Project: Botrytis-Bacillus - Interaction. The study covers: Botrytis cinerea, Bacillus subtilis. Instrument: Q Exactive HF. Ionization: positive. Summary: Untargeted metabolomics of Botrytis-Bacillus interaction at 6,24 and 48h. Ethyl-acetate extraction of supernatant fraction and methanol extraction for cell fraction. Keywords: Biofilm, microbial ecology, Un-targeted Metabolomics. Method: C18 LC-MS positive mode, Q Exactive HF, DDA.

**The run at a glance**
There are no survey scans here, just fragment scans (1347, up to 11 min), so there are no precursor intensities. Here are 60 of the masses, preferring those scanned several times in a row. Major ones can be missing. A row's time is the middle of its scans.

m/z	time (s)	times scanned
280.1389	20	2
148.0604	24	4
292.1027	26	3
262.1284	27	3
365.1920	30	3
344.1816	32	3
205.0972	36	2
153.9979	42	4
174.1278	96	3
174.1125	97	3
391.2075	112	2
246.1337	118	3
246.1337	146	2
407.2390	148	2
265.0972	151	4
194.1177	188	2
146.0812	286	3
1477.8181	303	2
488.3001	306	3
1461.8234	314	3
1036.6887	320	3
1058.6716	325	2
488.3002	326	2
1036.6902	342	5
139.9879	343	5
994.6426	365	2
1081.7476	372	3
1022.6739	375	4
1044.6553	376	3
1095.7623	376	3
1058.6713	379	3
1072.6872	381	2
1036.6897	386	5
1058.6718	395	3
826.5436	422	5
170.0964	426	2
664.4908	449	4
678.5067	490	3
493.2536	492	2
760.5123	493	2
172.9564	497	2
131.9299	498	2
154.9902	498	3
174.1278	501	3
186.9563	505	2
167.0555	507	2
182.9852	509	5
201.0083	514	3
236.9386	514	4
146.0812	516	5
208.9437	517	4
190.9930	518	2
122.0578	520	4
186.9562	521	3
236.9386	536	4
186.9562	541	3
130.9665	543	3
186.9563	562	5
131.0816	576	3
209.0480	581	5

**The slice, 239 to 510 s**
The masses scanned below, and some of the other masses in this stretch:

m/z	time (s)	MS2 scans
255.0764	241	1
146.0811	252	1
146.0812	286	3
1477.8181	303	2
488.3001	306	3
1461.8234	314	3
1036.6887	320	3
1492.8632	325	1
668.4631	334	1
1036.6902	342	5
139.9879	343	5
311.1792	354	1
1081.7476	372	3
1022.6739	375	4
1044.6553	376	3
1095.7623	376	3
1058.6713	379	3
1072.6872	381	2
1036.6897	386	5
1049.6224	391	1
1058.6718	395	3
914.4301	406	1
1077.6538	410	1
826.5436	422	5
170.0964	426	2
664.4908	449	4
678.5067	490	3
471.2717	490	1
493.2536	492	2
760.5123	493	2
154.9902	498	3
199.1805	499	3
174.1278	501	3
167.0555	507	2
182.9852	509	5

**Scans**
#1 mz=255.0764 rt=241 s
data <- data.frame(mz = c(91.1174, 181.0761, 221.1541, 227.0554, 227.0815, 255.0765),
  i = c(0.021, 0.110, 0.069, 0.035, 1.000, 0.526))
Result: Likely formula C14H10N2O3 ([M+H]+, ion C14H11N2O3+). (p = 0.99).
Peaks: 181.0761: C12H9N2+ loss of C2H2O3; 227.0815: C13H11N2O2+ loss of CO; 255.0765: precursor
Possible structures for C14H10N2O3 [M+H]+ (probability): 9H-Pyrido(3,4-b)indole-3-carboxylic acid, 1-acetyl-, CC(=O)c1nc(C(=O)O)cc2c1[nH]c1ccccc12: 0.15; O=C(O)c1cc2c([nH]c3ccccc32)c(C=CO)n1 (in silico): 0.05; 5-methyl-4-oxo-1H-1,10-phenanthroline-2-carboxylic acid, Cc1cc2cccnc2c2[nH]c(C(=O)O)cc(=O)c12: 0.03; other: 0.77

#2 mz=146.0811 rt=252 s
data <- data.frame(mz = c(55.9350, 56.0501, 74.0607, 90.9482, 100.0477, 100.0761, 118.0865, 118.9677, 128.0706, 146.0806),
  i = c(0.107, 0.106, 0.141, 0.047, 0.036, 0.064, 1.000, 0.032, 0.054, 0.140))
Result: Likely formula C6H11NO3 ([M+H]+, ion C6H12NO3+). (p = 0.92).
Peaks: 56.0501: C3H6N+ loss of C3H6O3; 74.0607: C3H8NO+ loss of C3H4O2; 100.0761: C5H10NO+ loss of CH2O2; 118.0865: C5H12NO2+ loss of CO; 128.0706: C6H10NO2+ loss of H2O; 146.0806: precursor
Possible structures (probability): 4-(2-hydroxyethyl)morpholin-2-one, O=C1CN(CCO)CCO1 as [M+H]+: 0.20; Bicine, O=C(O)CN(CCO)CCO as [M+H-H2O]+: 0.19; 3-(2-hydroxyethylamino)oxolan-2-one, O=C1OCCC1NCCO as [M+H]+: 0.04; other: 0.57

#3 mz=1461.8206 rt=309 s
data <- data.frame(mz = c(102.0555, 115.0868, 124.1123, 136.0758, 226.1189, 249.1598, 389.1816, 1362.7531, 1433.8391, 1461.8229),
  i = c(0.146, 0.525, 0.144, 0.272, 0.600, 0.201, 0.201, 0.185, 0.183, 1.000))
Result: Likely formula C73H112N12O19 ([M+H]+, ion C73H113N12O19+). (p = 0.87). Class: Peptidomimetics.
Peaks: 102.0555: C4H8NO2+; 115.0868: C5H11N2O+; 124.1123: C8H14N+; 136.0758: C8H10NO+; 226.1189: C10H16N3O3+; 249.1598: C14H21N2O2+; 1362.7531: C72H102N10O16+•; 1461.8229: precursor

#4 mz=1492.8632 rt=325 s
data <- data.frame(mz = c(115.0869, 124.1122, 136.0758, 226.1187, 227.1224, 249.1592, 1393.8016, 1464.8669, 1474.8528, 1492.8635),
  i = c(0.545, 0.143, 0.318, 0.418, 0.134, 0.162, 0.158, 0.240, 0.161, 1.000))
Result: Best ion formula, uncertain: C74H118N13O19+. Another ion of the same compound would help confirm this. (p = 0.79).
Peaks: 115.0869: C5H11N2O+; 124.1122: C8H14N+; 136.0758: C8H10NO+; 226.1187: C10H16N3O3+; 249.1592: C12H19N5O+•; 1393.8016: C69H109N12O18+ loss of C5H9NO; 1492.8635: precursor

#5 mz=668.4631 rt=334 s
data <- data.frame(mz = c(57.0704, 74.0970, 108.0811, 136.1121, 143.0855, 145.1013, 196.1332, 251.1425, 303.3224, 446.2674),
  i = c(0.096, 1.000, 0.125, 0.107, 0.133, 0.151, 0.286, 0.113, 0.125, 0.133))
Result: Small ions: 145.1013 C11H13+, 143.0855 C11H11+, 136.1121 C9H14N+, 108.0811 C7H10N+, 74.0970 C4H12N+, 57.0704 C4H9+. Formula candidates: C39H62N3O6+, score 0.21. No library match.

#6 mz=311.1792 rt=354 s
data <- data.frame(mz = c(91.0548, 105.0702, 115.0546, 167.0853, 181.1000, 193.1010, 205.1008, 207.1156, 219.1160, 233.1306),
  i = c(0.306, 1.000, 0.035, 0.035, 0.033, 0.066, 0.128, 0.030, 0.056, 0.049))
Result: Formula candidates: C24H23+, score 0.86. If C24H23+: fragments: 205.1008 C16H13+, 193.1010 C15H13+, 105.0702 C8H9+, 91.0548 C7H7+. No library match.

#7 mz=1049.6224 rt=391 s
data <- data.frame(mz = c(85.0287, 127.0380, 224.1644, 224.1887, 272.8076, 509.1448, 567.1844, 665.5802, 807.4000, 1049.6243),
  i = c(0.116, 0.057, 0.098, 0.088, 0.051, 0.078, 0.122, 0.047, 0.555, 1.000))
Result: Small ions: 85.0287 C4H5O2+. No confident formula. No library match.

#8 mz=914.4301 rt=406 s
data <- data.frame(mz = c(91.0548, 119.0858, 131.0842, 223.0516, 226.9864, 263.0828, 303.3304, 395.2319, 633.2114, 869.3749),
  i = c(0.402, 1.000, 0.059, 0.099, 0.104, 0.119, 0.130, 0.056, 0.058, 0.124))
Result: Losses from the precursor: C2H7N to 869.3749. Small ions: 119.0858 C9H11+, 91.0548 C7H7+. No confident formula. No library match.

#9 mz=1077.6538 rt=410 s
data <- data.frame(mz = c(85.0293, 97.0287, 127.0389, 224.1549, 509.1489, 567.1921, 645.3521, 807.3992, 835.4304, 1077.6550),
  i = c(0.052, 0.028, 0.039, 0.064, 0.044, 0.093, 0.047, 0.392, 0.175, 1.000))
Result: Small ions: 127.0389 C6H7O3+, 97.0287 C5H5O2+. No confident formula. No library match.

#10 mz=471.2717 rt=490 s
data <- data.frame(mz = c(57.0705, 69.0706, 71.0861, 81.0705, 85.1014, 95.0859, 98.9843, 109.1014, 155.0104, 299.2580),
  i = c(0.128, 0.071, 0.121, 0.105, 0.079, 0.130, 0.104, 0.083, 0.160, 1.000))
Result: Lipid LPG 15:0 (C21H43O9P, [M+H]+); chains and positions are not fixed. (p = 0.93).
Peaks: 57.0705: C4H9+; 69.0706: C5H9+; 71.0861: C5H11+; 81.0705: C6H9+; 85.1014: C6H13+; 95.0859: C7H11+; 98.9843: H4O4P+; 109.1014: C8H13+; 155.0104: C3H8O5P+; 299.2580: C18H35O3+

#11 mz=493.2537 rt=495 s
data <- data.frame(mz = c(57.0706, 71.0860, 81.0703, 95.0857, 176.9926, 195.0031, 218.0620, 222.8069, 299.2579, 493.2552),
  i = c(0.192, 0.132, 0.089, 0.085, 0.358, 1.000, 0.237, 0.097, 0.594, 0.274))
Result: Comes out with scan 10, and the two masses fit one molecule, C21H43O9P, as [M+H]+ there and [M+Na]+ here. Probably LPG 15:0, C21H43O9P, as [M+Na]+. (p = 0.88).
Peaks: 57.0706: C4H9+; 71.0860: C5H11+; 81.0703: C6H9+; 95.0857: C7H11+; 176.9926: C3H7NaO5P+; 195.0031: C3H9NaO6P+; 299.2579: C18H35O3+; 493.2552: precursor

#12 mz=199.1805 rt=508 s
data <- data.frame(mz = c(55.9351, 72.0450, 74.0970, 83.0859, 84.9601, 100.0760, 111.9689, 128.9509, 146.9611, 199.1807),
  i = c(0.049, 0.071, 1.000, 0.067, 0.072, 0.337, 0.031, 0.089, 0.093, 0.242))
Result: Likely formula C11H22N2O ([M+H]+, ion C11H23N2O+). (p = 0.90). Class: Organic carbonic acids and derivatives. This scan alone may not settle the call.
Peaks: 72.0450: C3H6NO+; 74.0970: C4H12N+; 83.0859: C6H11+; 100.0760: C5H10NO+ loss of C6H13N; 199.1807: precursor
Possible structures for C11H22N2O [M+H]+ (probability): 3-cyclohexyl-1,1-diethylurea, CCN(CC)C(=O)NC1CCCCC1: 0.31; other: 0.69

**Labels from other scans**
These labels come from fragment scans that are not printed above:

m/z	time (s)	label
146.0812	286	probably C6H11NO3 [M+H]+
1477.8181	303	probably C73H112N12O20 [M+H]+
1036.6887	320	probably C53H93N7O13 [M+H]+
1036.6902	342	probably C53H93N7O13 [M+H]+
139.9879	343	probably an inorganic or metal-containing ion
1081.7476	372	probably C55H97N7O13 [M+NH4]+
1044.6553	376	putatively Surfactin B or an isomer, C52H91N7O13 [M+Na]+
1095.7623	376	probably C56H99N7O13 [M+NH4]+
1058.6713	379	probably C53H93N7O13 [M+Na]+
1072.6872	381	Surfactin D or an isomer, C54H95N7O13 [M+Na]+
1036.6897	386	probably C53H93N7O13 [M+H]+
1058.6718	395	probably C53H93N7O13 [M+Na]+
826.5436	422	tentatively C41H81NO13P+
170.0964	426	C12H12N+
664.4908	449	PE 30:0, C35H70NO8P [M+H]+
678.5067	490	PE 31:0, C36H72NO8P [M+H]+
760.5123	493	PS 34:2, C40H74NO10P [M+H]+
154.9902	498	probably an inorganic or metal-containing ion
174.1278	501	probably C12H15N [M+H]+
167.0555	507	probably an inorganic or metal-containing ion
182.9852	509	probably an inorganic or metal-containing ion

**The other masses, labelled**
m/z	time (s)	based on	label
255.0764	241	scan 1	probably C14H10N2O3 [M+H]+
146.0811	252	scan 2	probably C6H11NO3 [M+H]+
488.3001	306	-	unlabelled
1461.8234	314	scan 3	probably C73H112N12O19 [M+H]+
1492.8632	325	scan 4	tentatively C74H118N13O19+
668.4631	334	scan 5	unlabelled
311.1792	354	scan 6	unlabelled
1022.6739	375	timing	probably [M+H]+ of the molecule that gives 1044.6553 (putatively Surfactin B or an isomer)
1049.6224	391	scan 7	unlabelled
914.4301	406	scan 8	unlabelled
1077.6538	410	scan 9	unlabelled
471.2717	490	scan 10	LPG 15:0, C21H43O9P [M+H]+
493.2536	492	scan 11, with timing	probably [M+Na]+ of the molecule that gives 471.2717 (LPG 15:0)
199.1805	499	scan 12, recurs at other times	probably C11H22N2O [M+H]+ (perhaps background, or a peak's tail)

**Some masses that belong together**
- At 376 s, 2 masses probably come from one molecule, putatively Surfactin B or an isomer (C52H91N7O13): 1044.6553 [M+Na]+ and 1022.6739 [M+H]+.
- At 490 s, 2 masses probably come from one molecule, LPG 15:0 (C21H43O9P): 471.2717 [M+H]+ and 493.2536 [M+Na]+.